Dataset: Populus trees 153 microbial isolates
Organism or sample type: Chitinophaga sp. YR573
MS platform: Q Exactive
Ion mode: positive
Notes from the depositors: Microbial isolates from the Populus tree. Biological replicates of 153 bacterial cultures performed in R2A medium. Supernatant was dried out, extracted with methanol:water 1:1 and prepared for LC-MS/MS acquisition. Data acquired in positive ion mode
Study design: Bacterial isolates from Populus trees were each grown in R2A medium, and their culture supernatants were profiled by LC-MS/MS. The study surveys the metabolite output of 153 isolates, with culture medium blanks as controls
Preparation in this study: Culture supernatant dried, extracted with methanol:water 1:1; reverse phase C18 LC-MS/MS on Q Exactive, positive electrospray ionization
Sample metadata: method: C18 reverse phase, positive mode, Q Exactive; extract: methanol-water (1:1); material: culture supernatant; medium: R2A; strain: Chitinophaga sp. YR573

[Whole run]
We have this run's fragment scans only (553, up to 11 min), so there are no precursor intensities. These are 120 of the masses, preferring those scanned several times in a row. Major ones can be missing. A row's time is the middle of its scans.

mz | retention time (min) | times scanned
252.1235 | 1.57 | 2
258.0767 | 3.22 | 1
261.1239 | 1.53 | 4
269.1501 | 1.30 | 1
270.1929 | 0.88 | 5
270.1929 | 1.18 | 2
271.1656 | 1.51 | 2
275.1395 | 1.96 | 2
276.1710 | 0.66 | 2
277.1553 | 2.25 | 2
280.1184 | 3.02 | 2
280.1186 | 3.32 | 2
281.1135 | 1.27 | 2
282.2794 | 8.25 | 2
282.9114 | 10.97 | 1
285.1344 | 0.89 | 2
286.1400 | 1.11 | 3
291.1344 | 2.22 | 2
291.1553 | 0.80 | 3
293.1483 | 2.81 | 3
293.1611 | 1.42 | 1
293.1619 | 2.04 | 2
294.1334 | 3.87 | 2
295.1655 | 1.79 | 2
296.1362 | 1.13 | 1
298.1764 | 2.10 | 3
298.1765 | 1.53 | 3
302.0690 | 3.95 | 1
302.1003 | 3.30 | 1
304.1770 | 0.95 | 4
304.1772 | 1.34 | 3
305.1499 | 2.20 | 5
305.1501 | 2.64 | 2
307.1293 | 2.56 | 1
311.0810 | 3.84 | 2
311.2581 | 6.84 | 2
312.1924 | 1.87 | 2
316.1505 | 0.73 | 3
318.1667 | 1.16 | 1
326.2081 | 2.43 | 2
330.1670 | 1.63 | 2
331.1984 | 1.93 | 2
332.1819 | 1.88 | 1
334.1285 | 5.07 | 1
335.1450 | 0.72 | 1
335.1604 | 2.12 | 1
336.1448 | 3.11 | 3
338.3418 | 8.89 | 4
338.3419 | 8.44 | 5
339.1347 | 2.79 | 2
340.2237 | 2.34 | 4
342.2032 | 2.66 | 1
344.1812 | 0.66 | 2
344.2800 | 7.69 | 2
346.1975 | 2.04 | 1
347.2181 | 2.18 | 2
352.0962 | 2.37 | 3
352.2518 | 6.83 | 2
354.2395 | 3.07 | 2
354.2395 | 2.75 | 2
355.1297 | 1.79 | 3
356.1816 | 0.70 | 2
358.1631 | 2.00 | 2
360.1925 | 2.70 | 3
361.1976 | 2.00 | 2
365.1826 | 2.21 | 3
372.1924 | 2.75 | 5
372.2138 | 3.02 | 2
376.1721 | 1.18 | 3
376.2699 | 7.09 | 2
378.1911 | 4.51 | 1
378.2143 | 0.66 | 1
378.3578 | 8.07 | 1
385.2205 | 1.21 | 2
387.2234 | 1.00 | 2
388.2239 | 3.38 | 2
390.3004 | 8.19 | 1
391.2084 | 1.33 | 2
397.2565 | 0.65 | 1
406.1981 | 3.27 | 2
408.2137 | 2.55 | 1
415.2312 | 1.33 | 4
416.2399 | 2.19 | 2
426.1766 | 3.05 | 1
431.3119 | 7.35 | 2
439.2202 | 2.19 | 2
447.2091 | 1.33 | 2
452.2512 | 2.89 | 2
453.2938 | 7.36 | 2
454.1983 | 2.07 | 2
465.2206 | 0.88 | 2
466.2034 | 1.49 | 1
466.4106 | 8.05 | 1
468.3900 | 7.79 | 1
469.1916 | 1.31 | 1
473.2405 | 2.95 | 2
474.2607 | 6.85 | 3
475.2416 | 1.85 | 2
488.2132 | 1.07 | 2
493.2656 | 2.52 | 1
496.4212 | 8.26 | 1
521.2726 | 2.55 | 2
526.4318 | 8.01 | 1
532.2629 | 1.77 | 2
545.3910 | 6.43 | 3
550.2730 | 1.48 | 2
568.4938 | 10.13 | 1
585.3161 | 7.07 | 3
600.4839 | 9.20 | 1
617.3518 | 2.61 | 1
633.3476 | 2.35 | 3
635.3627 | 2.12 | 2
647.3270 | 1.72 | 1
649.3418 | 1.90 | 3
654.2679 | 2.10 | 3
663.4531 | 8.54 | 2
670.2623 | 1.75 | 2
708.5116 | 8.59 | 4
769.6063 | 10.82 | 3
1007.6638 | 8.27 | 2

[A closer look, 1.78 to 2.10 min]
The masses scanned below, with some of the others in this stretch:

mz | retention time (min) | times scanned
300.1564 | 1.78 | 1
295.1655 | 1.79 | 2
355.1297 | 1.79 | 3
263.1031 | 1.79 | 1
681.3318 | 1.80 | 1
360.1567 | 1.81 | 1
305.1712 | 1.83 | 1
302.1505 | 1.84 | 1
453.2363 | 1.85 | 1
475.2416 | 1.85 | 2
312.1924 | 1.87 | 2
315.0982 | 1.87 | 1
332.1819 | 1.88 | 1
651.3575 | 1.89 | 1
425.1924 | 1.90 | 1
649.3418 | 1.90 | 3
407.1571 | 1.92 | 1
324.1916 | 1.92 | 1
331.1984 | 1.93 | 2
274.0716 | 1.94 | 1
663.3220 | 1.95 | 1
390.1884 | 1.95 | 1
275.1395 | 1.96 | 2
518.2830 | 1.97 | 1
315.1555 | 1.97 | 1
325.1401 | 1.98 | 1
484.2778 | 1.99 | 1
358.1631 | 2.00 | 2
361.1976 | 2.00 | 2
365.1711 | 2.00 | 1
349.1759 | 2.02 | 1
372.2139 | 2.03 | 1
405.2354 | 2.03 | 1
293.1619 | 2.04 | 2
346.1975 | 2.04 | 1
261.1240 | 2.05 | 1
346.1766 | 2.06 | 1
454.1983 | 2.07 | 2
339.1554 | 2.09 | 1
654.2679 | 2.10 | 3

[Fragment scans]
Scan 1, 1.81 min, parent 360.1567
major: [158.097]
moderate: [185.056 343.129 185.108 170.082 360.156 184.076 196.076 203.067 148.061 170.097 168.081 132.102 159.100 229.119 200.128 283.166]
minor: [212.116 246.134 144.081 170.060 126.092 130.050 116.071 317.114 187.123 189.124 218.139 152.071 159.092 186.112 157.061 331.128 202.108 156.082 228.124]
Assigned product ions: 343.129 C18H19N2O5+, 185.108 C12H13N2+, 185.056 C7H9N2O4+, 158.097 C11H12N+. Ion C18H22N3O5+, likely [M+H]+ of C18H21N3O5; structure open. Confidence 0.98.
Structure candidates for C18H21N3O5 [M+H]+, most likely first: CC1NC(C(=O)NC(CCC(=O)O)C(=O)O)Cc2c1[nH]c1ccccc21 (in silico), p=0.14; other, p=0.86

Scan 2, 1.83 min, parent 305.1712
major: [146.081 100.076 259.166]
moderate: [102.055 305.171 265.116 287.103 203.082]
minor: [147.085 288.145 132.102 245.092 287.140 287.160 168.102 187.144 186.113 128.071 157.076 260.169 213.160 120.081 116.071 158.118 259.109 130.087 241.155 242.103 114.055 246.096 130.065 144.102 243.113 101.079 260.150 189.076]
Fragment formulas: 146.081 C6H12NO3+, 100.076 C5H10NO+. Ion C13H25N2O6+, likely [M+H]+ of C13H24N2O6; structure open. Confidence 0.98. Class: Carboxylic acids and derivatives.

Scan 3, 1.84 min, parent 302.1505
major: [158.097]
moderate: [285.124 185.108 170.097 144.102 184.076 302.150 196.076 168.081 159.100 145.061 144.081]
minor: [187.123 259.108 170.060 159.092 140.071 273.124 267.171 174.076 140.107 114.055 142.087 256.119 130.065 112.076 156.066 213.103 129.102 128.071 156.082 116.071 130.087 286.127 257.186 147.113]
Ion C16H20N3O3+, likely [M+H]+ of C16H19N3O3; structure open. Confidence 0.99.
Structure candidates for C16H19N3O3 [M+H]+, most likely first: CC(NC(=O)C1Cc2c([nH]c3ccccc23)C(C)N1)C(=O)O (in silico), p=0.16; other, p=0.84

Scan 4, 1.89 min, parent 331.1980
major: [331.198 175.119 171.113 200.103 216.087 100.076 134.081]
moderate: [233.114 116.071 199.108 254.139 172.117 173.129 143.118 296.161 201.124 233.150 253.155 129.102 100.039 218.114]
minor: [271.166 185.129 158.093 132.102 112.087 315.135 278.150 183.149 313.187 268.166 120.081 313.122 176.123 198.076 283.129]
Assigned ions: 216.087 C9H14NO5+, 200.103 C8H14N3O3+, 175.119 C6H15N4O2+, 171.113 C8H15N2O2+. Ion C14H27N4O5+, likely [M+H]+ of C14H26N4O5; structure open. Confidence 0.91.

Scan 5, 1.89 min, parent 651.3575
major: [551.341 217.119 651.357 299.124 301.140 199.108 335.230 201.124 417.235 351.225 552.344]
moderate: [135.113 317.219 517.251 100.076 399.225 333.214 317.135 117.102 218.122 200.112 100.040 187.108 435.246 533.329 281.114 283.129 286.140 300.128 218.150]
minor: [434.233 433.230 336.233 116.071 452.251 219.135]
Peaks explained: 551.341 C23H47N6O9+, 217.119 C9H17N2O4+. Ion C27H51N6O12+, likely [M+H]+ of C27H50N6O12; structure open. Confidence 0.97.

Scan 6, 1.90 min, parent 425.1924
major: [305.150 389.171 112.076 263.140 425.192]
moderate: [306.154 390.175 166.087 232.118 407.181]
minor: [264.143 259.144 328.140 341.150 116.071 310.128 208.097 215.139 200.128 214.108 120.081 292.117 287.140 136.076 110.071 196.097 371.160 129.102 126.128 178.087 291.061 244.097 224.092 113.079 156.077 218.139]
Fragment formulas: 389.171 C20H25N2O6+, 305.150 C16H21N2O4+. Ion C20H29N2O8+, likely [M+H]+ of C20H28N2O8; structure open. Confidence 0.99. Class: Carboxylic acids and derivatives.

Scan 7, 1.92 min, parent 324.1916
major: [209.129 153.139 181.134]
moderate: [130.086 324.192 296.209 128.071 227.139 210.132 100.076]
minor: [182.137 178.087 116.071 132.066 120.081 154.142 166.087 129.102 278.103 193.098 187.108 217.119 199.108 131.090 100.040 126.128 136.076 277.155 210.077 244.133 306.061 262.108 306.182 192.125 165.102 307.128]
Fragments: 227.139 C11H19N2O3+, 209.129 C11H17N2O2+, 181.134 C10H17N2O+, 153.139 C9H17N2+, 130.086 C6H12NO2+, 128.071 C6H10NO2+. Ion C16H26N3O4+, likely [M+H]+ of C16H25N3O4; structure open. Confidence 0.97.

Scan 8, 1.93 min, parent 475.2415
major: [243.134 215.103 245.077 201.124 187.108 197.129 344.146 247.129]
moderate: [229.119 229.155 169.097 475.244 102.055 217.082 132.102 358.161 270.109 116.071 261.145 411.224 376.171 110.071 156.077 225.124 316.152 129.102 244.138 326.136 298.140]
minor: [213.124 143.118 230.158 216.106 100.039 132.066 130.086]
Fragment formulas: 245.077 C9H13N2O6+, 243.134 C11H19N2O4+, 215.103 C9H15N2O4+. Ion C20H35N4O9+, likely [M+H]+ of C20H34N4O9; structure open. Confidence 0.95. Class: Polypeptides.

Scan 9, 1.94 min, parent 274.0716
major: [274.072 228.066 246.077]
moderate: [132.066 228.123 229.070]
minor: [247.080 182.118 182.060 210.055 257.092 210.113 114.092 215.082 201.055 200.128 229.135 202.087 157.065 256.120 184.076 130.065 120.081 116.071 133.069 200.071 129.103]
Assigned product ions: 246.077 C13H12NO4+, 228.066 C13H10NO3+. Ion C14H12NO5+, likely [M+H]+ of C14H11NO5; structure open. Confidence 0.92.

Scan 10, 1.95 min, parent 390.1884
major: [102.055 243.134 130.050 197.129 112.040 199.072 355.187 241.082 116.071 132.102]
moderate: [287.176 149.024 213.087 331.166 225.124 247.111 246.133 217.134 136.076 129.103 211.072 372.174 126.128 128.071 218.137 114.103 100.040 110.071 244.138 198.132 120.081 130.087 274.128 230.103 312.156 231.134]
Assigned ions: 243.134 C11H19N2O4+, 199.072 C8H11N2O4+, 197.129 C10H17N2O2+, 130.050 C5H8NO3+, 112.040 C5H6NO2+, 102.055 C4H8NO2+. Ion C16H28N3O8+, likely [M+H]+ of C16H27N3O8; structure open. Confidence 0.96.

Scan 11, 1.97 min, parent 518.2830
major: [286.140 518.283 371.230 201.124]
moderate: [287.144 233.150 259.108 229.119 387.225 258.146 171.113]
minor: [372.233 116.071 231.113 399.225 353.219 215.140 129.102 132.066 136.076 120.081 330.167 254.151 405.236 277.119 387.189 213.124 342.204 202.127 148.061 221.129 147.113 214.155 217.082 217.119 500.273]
Assigned product ions: 286.140 C12H20N3O5+, 201.124 C9H17N2O3+. Ion C22H40N5O9+, likely [M+H]+ of C22H39N5O9; structure open. Confidence 0.95.

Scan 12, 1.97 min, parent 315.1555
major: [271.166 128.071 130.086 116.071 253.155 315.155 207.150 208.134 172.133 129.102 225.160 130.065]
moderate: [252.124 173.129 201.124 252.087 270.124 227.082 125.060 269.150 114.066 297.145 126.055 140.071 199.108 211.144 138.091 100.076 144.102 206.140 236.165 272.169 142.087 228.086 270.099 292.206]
Assigned product ions: 271.166 C13H23N2O4+, 128.071 C6H10NO2+. The ion is C14H23N2O6+. Confidence 0.99.

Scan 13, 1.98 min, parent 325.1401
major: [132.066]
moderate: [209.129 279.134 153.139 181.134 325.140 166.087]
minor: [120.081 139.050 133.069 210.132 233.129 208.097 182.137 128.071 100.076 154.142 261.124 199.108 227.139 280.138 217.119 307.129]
Assigned ions: 279.134 C14H19N2O4+, 209.129 C11H17N2O2+, 132.066 C5H10NO3+. Ion C15H21N2O6+, likely [M+H]+ of C15H20N2O6; structure open. Confidence 0.97.

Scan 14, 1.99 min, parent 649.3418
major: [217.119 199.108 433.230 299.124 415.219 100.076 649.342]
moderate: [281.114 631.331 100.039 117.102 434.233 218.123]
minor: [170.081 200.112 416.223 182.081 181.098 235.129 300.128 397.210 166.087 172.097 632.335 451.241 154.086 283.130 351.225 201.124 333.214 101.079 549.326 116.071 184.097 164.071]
Assigned product ions: 299.124 C13H19N2O6+, 217.119 C9H17N2O4+, 199.108 C9H15N2O3+, 100.076 C5H10NO+. Ion C27H49N6O12+, likely [M+H]+ of C27H48N6O12; structure open. Confidence 0.94.

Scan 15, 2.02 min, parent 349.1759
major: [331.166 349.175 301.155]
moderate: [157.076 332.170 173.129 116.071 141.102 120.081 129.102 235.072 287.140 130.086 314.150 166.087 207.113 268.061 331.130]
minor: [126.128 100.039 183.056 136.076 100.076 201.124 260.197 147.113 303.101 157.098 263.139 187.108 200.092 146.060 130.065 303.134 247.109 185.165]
Assigned product ions: 331.166 C18H23N2O4+, 301.155 C17H21N2O3+, 173.129 C8H17N2O2+, 157.076 C10H9N2+. Ion C18H25N2O5+, likely [M+H]+ of C18H24N2O5; structure open. Confidence 0.85.
Structure candidates for C18H24N2O5 [M+H]+, most likely first: Enalaprilat, CC(NC(CCc1ccccc1)C(=O)O)C(=O)N1CCCC1C(=O)O, p=0.44; Funebrine, CC1OC(=O)C(N=Cc2ccc(CO)n2C2C(=O)OC(C)C2C)C1C, p=0.09; other, p=0.47

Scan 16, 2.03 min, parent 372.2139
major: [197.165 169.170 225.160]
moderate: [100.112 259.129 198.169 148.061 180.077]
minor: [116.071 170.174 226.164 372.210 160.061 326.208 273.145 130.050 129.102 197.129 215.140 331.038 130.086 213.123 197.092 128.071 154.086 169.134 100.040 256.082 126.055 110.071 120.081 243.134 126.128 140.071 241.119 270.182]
Ion C17H30N3O6+, likely [M+H]+ of C17H29N3O6; structure open. Confidence 0.96.

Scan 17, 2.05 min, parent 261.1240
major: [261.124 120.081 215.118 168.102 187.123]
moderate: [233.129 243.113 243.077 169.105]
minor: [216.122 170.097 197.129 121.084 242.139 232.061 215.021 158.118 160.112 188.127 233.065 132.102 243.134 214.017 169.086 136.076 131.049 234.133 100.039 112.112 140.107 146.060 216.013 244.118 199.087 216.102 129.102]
Peaks explained: 233.129 C13H17N2O2+, 215.118 C13H15N2O+, 187.123 C12H15N2+, 168.102 C9H14NO2+. Ion C14H17N2O3+, likely [M+H]+ of C14H16N2O3; structure open. Confidence 0.95. Class: Carboxylic acids and derivatives.
Structure candidates for C14H16N2O3 [M+H]+, most likely first: cyclo(Phe-4-Hyp), O=C1C(Cc2ccccc2)N=C(O)C2CC(O)CN12, p=0.28; cyclo(-L-Phe-D-6-Hyp), O=C1C(Cc2ccccc2)N=C(O)C2(O)CCCN12, p=0.18; 3S-hydroxylcyclo(S-Pro-S-Phe), O=C1NC(Cc2ccccc2)C(=O)N2C(O)CCC12, p=0.04; other, p=0.50

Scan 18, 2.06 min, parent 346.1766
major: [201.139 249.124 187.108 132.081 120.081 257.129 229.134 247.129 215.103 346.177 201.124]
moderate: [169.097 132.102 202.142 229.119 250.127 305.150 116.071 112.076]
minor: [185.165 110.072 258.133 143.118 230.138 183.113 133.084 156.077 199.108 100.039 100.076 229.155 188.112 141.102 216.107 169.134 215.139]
Tentative composition C18H24N3O4+. Another ion of the same compound would help confirm this. Confidence 0.66.

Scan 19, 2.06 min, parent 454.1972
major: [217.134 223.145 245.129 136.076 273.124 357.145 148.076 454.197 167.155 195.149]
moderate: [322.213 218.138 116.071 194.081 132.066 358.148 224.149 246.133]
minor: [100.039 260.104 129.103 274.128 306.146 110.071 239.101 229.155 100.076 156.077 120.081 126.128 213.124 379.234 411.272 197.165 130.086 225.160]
Peaks explained: 223.145 C12H19N2O2+, 217.134 C13H17N2O+. Ion C24H28N3O6+, likely [M+H]+ of C24H27N3O6; structure open. Confidence 0.93.

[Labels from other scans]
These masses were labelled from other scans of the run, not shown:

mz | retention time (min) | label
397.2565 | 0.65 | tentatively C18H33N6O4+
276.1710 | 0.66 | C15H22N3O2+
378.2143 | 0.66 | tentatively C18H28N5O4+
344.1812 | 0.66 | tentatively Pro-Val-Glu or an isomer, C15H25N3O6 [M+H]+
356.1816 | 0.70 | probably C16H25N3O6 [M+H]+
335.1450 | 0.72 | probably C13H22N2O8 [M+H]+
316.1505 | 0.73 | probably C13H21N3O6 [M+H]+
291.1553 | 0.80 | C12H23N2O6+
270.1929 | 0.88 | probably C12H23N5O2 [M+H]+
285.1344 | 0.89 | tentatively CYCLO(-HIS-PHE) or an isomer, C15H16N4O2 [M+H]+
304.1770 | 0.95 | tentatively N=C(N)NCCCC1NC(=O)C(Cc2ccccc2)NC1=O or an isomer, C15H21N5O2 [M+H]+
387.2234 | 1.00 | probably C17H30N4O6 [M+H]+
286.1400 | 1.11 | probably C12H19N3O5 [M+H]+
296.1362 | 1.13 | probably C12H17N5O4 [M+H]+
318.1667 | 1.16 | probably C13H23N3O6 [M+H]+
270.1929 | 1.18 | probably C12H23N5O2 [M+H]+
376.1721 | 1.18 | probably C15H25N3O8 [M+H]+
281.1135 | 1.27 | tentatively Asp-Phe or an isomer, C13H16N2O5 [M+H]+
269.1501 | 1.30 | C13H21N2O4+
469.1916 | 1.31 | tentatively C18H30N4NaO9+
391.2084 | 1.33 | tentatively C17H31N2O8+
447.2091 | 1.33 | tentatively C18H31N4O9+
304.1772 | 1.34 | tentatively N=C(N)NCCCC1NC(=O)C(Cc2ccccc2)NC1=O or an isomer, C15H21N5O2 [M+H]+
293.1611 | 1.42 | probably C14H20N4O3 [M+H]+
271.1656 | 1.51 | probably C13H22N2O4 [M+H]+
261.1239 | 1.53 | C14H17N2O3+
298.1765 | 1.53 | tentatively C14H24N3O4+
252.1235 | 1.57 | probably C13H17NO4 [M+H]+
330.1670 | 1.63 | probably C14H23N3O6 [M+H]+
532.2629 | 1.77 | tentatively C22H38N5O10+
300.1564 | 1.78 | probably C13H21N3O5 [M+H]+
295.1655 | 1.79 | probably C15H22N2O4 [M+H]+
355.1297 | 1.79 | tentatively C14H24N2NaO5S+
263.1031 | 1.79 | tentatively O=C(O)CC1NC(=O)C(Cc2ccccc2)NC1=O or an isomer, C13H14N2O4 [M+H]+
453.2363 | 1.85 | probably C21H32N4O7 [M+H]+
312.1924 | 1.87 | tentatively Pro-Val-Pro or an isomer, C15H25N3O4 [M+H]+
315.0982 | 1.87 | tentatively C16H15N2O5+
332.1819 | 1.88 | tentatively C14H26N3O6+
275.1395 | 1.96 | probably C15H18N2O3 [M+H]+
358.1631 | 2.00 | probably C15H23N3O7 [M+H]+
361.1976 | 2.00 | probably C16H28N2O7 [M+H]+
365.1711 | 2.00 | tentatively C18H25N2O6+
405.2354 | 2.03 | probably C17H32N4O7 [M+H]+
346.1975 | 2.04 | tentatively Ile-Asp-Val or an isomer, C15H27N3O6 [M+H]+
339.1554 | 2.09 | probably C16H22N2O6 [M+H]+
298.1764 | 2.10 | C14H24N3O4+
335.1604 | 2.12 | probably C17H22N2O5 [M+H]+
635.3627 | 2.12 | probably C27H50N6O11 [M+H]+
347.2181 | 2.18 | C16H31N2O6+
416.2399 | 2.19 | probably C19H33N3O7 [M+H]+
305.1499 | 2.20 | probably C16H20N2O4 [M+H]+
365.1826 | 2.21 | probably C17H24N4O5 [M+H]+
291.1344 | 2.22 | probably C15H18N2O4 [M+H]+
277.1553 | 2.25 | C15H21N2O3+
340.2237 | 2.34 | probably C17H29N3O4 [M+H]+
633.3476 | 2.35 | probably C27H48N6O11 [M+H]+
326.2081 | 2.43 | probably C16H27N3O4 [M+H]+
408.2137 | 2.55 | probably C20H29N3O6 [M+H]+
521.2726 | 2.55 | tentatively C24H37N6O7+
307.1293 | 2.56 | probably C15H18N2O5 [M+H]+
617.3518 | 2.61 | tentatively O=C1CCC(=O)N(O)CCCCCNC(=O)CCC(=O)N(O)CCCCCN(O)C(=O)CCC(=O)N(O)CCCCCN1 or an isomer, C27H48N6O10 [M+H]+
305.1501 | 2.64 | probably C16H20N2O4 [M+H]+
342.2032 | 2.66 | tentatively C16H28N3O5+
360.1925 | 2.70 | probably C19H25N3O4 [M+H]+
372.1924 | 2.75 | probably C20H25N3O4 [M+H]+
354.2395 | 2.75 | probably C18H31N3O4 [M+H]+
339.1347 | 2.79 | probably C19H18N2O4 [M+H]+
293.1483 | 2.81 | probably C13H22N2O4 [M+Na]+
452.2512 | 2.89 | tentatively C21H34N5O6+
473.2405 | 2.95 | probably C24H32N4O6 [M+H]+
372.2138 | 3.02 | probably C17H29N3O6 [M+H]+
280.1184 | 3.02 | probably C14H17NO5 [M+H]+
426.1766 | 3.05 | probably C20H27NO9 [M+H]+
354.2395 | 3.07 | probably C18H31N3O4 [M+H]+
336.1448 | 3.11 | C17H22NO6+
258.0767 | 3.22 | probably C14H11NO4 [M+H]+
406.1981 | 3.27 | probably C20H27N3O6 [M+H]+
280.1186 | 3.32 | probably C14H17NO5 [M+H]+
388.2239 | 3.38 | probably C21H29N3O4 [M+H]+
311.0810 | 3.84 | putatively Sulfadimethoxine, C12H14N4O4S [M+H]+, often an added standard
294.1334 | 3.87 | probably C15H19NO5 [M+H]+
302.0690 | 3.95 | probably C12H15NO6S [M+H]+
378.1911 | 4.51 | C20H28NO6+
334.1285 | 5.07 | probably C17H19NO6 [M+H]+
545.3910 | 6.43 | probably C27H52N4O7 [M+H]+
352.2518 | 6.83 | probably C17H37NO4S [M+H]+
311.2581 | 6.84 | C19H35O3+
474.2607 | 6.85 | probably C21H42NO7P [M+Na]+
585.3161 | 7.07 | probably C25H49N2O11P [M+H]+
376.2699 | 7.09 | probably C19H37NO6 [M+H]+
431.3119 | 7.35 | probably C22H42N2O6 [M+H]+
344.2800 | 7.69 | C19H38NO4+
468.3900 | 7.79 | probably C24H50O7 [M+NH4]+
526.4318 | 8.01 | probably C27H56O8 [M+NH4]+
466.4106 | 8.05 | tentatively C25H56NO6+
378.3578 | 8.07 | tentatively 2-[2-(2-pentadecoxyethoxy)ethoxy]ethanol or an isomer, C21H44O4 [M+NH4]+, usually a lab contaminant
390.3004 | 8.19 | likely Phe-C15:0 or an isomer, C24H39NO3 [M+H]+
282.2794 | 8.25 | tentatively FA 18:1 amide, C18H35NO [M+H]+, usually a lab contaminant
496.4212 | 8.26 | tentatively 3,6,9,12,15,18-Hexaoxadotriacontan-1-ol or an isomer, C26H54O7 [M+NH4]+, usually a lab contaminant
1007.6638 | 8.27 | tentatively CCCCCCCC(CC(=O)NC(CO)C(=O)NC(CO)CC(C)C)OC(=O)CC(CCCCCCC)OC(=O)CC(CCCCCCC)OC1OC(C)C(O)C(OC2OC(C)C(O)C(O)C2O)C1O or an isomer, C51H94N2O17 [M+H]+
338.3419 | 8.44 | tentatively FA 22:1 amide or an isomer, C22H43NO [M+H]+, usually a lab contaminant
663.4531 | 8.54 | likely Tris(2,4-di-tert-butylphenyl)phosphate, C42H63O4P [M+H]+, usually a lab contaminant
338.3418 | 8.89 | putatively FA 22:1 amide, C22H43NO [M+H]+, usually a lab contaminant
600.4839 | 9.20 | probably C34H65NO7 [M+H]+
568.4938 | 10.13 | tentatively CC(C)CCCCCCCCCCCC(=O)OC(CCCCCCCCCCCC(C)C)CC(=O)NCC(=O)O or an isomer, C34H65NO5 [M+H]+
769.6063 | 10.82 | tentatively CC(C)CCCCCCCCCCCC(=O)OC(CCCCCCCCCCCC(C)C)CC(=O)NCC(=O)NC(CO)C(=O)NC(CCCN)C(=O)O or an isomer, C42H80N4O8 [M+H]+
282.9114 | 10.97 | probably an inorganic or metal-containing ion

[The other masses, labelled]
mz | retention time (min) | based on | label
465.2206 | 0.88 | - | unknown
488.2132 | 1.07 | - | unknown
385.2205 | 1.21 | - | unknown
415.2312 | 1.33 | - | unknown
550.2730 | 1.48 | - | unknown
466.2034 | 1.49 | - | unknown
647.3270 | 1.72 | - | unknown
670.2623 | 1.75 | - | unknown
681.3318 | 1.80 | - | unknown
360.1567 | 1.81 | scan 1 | probably C18H21N3O5 [M+H]+
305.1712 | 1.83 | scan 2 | probably C13H24N2O6 [M+H]+
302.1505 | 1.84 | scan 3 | probably C16H19N3O3 [M+H]+
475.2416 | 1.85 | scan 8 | probably C20H34N4O9 [M+H]+
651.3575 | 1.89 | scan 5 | probably C27H50N6O12 [M+H]+
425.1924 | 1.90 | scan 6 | probably C20H28N2O8 [M+H]+
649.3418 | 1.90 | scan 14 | probably C27H48N6O12 [M+H]+
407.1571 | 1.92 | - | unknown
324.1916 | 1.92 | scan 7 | probably C16H25N3O4 [M+H]+
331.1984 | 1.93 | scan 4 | probably C14H26N4O5 [M+H]+
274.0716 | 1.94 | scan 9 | probably C14H11NO5 [M+H]+
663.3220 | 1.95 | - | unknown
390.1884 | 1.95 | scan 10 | probably C16H27N3O8 [M+H]+
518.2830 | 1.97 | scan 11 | probably C22H39N5O9 [M+H]+
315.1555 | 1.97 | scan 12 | C14H23N2O6+
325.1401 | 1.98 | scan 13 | probably C15H20N2O6 [M+H]+
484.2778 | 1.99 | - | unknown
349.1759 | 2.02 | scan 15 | probably C18H24N2O5 [M+H]+
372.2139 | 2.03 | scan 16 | probably C17H29N3O6 [M+H]+
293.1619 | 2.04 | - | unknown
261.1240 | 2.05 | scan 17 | probably C14H16N2O3 [M+H]+
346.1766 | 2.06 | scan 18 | tentatively C18H24N3O4+
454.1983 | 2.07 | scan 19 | probably C24H27N3O6 [M+H]+
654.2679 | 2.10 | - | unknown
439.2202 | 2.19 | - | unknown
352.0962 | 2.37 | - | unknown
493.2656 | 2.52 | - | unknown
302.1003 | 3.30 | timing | probably [M+Na]+ of the molecule that gives 280.1186 (C14H17NO5)
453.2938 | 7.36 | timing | probably [M+Na]+ of the molecule that gives 431.3119 (C22H42N2O6)
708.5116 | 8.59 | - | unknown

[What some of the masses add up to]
- At 3.32 min, 2 masses probably come from one molecule, C14H17NO5: 280.1186 [M+H]+ and 302.1003 [M+Na]+.
- At 7.35 min, 2 masses probably come from one molecule, C22H42N2O6: 431.3119 [M+H]+ and 453.2938 [M+Na]+.